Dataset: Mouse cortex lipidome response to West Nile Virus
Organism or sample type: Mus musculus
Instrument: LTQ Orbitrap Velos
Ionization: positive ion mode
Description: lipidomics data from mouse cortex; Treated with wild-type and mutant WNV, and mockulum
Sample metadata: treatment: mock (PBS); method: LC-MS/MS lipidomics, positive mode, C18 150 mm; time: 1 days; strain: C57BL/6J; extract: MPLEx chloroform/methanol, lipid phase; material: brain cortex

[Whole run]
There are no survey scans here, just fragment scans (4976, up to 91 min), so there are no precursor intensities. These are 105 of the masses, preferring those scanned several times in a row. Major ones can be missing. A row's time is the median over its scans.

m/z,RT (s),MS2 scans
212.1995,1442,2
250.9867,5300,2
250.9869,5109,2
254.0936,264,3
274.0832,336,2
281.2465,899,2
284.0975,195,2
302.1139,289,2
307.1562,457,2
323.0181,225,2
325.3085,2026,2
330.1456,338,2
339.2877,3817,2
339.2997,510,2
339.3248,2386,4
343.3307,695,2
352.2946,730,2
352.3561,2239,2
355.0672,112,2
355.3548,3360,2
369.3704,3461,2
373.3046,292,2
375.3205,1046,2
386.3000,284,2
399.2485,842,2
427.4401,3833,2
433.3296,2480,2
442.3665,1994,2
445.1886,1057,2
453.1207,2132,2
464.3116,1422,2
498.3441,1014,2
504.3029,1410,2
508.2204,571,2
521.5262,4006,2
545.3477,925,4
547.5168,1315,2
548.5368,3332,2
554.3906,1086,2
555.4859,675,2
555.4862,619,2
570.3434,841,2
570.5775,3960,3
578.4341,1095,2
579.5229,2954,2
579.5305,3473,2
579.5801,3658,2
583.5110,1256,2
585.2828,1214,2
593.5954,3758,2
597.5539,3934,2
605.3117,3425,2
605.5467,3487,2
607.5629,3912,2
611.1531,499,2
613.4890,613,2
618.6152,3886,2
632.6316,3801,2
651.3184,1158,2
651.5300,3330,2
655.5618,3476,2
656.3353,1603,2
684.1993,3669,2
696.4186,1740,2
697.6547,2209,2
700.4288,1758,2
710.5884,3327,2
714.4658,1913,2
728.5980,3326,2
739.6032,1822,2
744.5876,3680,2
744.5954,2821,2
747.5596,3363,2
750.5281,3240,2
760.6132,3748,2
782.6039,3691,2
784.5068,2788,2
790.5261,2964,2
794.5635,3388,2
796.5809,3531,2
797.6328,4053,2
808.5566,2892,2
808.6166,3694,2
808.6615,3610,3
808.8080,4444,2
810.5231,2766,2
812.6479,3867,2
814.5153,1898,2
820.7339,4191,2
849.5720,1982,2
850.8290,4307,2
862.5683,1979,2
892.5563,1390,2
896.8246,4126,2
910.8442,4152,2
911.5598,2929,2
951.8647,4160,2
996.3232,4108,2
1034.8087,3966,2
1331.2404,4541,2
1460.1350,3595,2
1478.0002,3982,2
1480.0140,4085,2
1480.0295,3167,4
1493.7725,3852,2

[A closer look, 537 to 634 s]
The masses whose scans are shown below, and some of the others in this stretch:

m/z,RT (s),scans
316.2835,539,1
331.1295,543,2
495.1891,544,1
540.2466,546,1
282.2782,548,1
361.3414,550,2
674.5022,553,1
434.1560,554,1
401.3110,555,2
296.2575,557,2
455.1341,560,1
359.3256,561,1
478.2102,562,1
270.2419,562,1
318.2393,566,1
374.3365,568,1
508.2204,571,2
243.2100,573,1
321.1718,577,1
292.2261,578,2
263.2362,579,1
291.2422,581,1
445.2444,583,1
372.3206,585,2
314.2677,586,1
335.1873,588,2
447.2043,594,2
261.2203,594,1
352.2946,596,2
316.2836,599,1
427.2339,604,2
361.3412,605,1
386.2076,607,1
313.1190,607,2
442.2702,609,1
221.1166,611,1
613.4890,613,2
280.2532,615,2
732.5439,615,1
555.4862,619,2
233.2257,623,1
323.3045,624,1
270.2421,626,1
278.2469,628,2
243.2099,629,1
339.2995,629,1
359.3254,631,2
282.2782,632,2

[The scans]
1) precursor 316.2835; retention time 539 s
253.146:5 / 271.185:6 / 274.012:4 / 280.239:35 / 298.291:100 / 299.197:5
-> Ion formula probably C18H38NO3+. This scan alone may not settle the call.

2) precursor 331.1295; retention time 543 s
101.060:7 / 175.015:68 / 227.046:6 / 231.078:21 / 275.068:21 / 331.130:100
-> Ion formula probably C15H24O6P+. Confidence 0.50.
Candidates for C15H23O6P [M+H]+, with the chance of each: CCCCOP(=O)(OCC1(CO)COC1)Oc1ccccc1 (in silico), p=15%; something else, p=85%
Peaks: m/z 101.060 C5H9O2+; m/z 175.015 C6H8O4P+; m/z 227.046 C10H12O4P+; m/z 231.078 C10H16O4P+; m/z 275.068 C11H16O6P+ (C4H8 lost); m/z 331.130 precursor

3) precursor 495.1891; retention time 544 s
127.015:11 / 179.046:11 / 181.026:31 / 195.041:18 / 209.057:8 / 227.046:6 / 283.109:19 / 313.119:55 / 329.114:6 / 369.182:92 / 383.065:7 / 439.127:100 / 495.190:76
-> Tentative formulas, best first: C21H37O9P2+, score 0.75. If right, neutral C21H36O9P2, [M+H]+. If C21H37O9P2+: fragments: 439.127 C17H29O9P2+, 383.065 C13H21O9P2+, 369.182 C19H30O5P+, 329.114 C15H22O6P+, 313.119 C15H22O5P+, 283.109 C14H20O4P+, 227.046 C10H12O4P+, 209.057 C7H14O5P+, 195.041 C6H12O5P+, 181.026 C5H10O5P+, 179.046 C6H12O4P+, 127.015 C2H8O4P+. Mass differences fit C4H8 to 439.127.

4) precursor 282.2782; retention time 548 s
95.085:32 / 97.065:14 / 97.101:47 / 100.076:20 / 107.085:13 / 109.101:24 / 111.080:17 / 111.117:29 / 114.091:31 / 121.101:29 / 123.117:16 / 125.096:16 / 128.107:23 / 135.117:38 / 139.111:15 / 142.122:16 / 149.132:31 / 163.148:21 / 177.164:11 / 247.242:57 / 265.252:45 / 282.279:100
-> Tentatively the lipid FA 18:1 amide (C18H35NO, [M+H]+). Confidence 0.53.
Peaks: m/z 95.085 C7H11+; m/z 97.065 C6H9O+; m/z 97.101 C7H13+; m/z 100.076 C5H10NO+; m/z 107.085 C8H11+; m/z 109.101 C8H13+; m/z 111.080 C7H11O+; m/z 111.117 C8H15+; m/z 114.091 C6H12NO+; m/z 121.101 C9H13+; m/z 123.117 C9H15+; m/z 125.096 C8H13O+; m/z 128.107 C7H14NO+; m/z 135.117 C10H15+; m/z 139.111 C9H15O+; m/z 142.122 C8H16NO+; m/z 149.132 C11H17+; m/z 247.242 C18H31+ (H2O + NH3 lost); m/z 265.252 C18H33O+ (NH3 lost); m/z 282.279 precursor

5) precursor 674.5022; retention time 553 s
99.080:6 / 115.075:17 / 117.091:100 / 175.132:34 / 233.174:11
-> [M+NH4]+ of C33H68O12, probably PPG (11), CC(O)COC(C)COC(C)COC(C)COC(C)COC(C)COC(C)COC(C)COC(C)COC(C)COC(C)CO. Confidence 0.71. Likely class: Organooxygen compounds.
Candidates for C33H68O12 [M+NH4]+, with the chance of each: PPG (11), CC(O)COC(C)COC(C)COC(C)COC(C)COC(C)COC(C)COC(C)COC(C)COC(C)COC(C)CO, p=71%; something else, p=29%
Peaks: m/z 99.080 C6H11O+; m/z 115.075 C6H11O2+; m/z 117.091 C6H13O2+; m/z 175.132 C9H19O3+; m/z 233.174 C12H25O4+

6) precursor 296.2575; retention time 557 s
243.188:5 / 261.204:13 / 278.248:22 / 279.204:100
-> Ion formula probably C18H34NO2+. Some main peaks are unassigned, so the spectrum may be mixed.

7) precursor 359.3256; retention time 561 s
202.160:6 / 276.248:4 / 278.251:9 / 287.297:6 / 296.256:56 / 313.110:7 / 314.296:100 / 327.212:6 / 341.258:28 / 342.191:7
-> Ion formula probably C20H43N2O3+. This scan alone may not settle the call. Some main peaks are unassigned, so the spectrum may be mixed.

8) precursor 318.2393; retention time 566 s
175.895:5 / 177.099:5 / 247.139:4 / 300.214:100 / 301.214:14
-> The ion is C18H33NNaO2+. This ion alone may not settle the call.

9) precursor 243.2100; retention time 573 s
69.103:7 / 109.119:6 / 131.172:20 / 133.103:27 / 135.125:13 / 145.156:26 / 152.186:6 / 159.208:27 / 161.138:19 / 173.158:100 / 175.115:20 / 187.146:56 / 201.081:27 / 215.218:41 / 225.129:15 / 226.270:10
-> The ion is C18H27+. This scan alone may not settle the call. Some main peaks are unassigned, so the spectrum may be mixed.

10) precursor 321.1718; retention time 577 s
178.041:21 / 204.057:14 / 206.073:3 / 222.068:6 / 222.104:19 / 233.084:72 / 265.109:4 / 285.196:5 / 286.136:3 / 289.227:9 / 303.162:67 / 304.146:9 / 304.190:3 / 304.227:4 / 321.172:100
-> Likely formula C18H25ClN2O ([M+H]+, ion C18H26ClN2O+). Confidence 0.89.
Peaks: m/z 178.041 C10H9ClN+; m/z 204.057 C12H11ClN+; m/z 206.073 C12H13ClN+; m/z 222.068 C12H13ClNO+ (C6H13N lost); m/z 222.104 C13H17ClN+ (C5H9NO lost); m/z 233.084 C13H14ClN2+ (C5H12O lost); m/z 265.109 C14H18ClN2O+ (C4H8 lost); m/z 285.196 C18H25N2O+ (HCl lost); m/z 286.136 C18H21ClN+ (H2O + NH3 lost); m/z 303.162 C18H24ClN2+ (H2O lost); m/z 304.146 C18H23ClNO+ (NH3 lost); m/z 321.172 precursor

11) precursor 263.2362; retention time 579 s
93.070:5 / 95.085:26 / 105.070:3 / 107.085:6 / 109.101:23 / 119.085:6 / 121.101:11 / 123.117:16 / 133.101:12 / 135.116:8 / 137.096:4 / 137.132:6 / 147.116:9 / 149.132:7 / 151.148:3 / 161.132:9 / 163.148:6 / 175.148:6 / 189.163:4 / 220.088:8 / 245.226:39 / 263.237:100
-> The ion is C18H31O+. Confidence 1.00. Likely class: Fatty Acyls.
Peaks: m/z 93.070 C7H9+; m/z 95.085 C7H11+; m/z 105.070 C8H9+; m/z 107.085 C8H11+; m/z 109.101 C8H13+; m/z 119.085 C9H11+; m/z 121.101 C9H13+; m/z 123.117 C9H15+; m/z 133.101 C10H13+; m/z 135.116 C10H15+; m/z 137.096 C9H13O+; m/z 137.132 C10H17+; m/z 147.116 C11H15+; m/z 149.132 C11H17+; m/z 151.148 C11H19+; m/z 161.132 C12H17+; m/z 163.148 C12H19+; m/z 175.148 C13H19+ (C5H12O lost); m/z 189.163 C14H21+ (C4H10O lost); m/z 245.226 C18H29+ (H2O lost); m/z 263.237 precursor

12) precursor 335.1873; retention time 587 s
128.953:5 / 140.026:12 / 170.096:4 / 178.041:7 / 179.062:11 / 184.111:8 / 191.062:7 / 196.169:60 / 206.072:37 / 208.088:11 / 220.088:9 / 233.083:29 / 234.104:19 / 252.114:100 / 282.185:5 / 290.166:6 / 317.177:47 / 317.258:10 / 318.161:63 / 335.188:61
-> Likely formula C19H27ClN2O ([M+H]+, ion C19H28ClN2O+). Confidence 0.88.
Peaks: m/z 140.026 C7H7ClN+; m/z 170.096 C12H12N+; m/z 178.041 C10H9ClN+; m/z 179.062 C11H12Cl+; m/z 184.111 C13H14N+; m/z 191.062 C12H12Cl+; m/z 196.169 C12H22NO+; m/z 206.072 C12H13ClN+; m/z 208.088 C12H15ClN+; m/z 220.088 C13H15ClN+; m/z 233.083 C13H14ClN2+; m/z 234.104 C14H17ClN+; m/z 252.114 C14H19ClNO+ (C5H9N lost); m/z 290.166 C18H25ClN+ (CH3NO lost); m/z 317.177 C19H26ClN2+ (H2O lost); m/z 318.161 C19H25ClNO+ (NH3 lost); m/z 335.188 precursor

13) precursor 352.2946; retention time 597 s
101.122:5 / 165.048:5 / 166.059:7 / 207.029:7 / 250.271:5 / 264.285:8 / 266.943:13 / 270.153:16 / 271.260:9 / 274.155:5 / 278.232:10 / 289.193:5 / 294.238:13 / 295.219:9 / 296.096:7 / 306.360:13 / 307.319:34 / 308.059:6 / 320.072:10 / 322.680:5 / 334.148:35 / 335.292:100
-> Ion formula probably C20H38N3O2+.

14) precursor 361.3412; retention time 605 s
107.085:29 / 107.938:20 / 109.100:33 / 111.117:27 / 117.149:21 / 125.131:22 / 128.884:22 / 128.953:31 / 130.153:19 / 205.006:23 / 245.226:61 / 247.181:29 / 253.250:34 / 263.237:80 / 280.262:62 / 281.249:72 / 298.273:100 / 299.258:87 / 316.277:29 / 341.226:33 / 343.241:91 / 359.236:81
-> Fragments with one fitting formula: 111.117 C8H15+, 107.085 C8H11+.

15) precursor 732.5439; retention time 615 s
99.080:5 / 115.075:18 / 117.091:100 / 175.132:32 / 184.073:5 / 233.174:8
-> [M+NH4]+ of C36H74O13, probably PPG (12), CC(O)COC(C)COC(C)COC(C)COC(C)COC(C)COC(C)COC(C)COC(C)COC(C)COC(C)COC(C)CO. Confidence 0.89. Likely class: Organooxygen compounds.
Candidates for C36H74O13 [M+NH4]+, with the chance of each: PPG (12), CC(O)COC(C)COC(C)COC(C)COC(C)COC(C)COC(C)COC(C)COC(C)COC(C)COC(C)COC(C)CO, p=89%; something else, p=11%
Peaks: m/z 99.080 C6H11O+; m/z 115.075 C6H11O2+; m/z 117.091 C6H13O2+; m/z 175.132 C9H19O3+; m/z 233.174 C12H25O4+

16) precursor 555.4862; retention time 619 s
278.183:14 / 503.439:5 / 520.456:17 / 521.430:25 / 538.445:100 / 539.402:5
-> Ion formula probably C36H63N2O2+. This scan alone may not settle the call.

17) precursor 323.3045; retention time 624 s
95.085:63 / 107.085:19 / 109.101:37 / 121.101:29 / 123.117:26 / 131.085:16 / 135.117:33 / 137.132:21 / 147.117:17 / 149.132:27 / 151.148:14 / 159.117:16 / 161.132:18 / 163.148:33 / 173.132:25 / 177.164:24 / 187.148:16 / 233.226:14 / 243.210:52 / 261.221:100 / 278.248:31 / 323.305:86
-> Tentative formulas, best first: C20H39N2O+, score 0.27. Mass differences fit C2H7N to 278.248. Fragments with one fitting formula: 163.148 C12H19+, 151.148 C11H19+, 149.132 C11H17+, 137.132 C10H17+, 135.117 C10H15+, 123.117 C9H15+, 121.101 C9H13+, 109.101 C8H13+, 107.085 C8H11+, 95.085 C7H11+.

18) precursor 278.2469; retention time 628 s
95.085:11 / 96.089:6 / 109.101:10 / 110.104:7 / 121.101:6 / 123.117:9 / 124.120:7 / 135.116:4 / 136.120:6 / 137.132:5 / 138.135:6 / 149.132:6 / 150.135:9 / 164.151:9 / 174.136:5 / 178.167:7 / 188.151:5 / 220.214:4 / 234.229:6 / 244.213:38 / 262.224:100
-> The ion is C18H32NO+. This scan alone may not settle the call. Some main peaks are unassigned, so the spectrum may be mixed.

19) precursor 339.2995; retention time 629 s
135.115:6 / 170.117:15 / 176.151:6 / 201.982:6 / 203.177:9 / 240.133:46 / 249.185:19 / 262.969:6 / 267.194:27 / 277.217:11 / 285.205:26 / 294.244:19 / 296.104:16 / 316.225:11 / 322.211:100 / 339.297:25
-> Ion formula probably C20H39N2O2+. This scan alone may not settle the call.

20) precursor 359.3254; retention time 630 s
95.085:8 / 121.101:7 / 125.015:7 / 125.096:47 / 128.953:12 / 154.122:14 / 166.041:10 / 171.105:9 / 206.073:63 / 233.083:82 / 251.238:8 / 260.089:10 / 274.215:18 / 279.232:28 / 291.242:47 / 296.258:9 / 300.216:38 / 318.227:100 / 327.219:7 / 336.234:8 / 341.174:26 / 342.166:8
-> Fragments with one fitting formula: 121.101 C9H13+, 95.085 C7H11+.

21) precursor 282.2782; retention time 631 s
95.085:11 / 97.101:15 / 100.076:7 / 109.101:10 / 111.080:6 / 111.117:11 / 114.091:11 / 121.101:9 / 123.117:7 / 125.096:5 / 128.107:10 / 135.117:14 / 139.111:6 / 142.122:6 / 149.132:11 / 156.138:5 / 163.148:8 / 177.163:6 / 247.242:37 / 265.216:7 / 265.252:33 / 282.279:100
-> Tentatively the lipid FA 18:1 amide (C18H35NO, [M+H]+). Confidence 0.50.
Peaks: m/z 95.085 C7H11+; m/z 97.101 C7H13+; m/z 100.076 C5H10NO+; m/z 109.101 C8H13+; m/z 111.080 C7H11O+; m/z 111.117 C8H15+; m/z 114.091 C6H12NO+; m/z 121.101 C9H13+; m/z 123.117 C9H15+; m/z 125.096 C8H13O+; m/z 128.107 C7H14NO+; m/z 135.117 C10H15+; m/z 139.111 C9H15O+; m/z 142.122 C8H16NO+; m/z 149.132 C11H17+; m/z 156.138 C9H18NO+; m/z 247.242 C18H31+ (H2O + NH3 lost); m/z 265.252 C18H33O+ (NH3 lost); m/z 282.279 precursor

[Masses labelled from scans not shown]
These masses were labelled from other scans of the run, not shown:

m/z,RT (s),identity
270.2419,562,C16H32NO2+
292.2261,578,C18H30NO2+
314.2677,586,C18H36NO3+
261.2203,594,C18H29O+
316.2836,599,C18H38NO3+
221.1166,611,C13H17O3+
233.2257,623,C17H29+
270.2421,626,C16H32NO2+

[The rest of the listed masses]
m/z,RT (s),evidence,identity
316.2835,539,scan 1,tentatively C18H38NO3+
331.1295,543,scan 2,tentatively C15H24O6P+
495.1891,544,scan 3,unknown
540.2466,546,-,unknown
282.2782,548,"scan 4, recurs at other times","tentatively FA 18:1 amide, C18H35NO [M+H]+, usually a lab contaminant (perhaps background, or a peak's tail)"
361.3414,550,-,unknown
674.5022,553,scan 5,"likely PPG (11), C33H68O12 [M+NH4]+, usually a lab contaminant"
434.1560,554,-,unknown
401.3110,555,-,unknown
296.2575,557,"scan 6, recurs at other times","tentatively C18H34NO2+ (the spectrum may be mixed) (perhaps background, or a peak's tail)"
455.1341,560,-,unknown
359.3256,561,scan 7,tentatively C20H43N2O3+ (the spectrum may be mixed)
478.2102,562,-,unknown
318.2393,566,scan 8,probably C18H33NNaO2+
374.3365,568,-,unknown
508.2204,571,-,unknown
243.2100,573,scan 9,probably C18H27+ (the spectrum may be mixed)
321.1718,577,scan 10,probably C18H25ClN2O [M+H]+
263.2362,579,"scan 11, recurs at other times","C18H31O+ (perhaps background, or a peak's tail)"
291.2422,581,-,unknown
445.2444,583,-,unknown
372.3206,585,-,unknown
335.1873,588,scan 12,probably C19H27ClN2O [M+H]+
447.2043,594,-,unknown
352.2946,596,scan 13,tentatively C20H38N3O2+
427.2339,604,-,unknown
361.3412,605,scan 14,unknown
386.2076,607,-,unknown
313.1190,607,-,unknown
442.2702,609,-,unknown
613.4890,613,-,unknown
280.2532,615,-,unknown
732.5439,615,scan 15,"likely PPG (12), C36H74O13 [M+NH4]+, usually a lab contaminant"
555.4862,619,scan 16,tentatively C36H63N2O2+
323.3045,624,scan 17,unknown
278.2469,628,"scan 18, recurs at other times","probably C18H32NO+ (the spectrum may be mixed) (perhaps background, or a peak's tail)"
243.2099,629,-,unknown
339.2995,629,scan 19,tentatively C20H39N2O2+
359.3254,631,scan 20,unknown
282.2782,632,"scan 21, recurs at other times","tentatively FA 18:1 amide, C18H35NO [M+H]+, usually a lab contaminant (perhaps background, or a peak's tail)"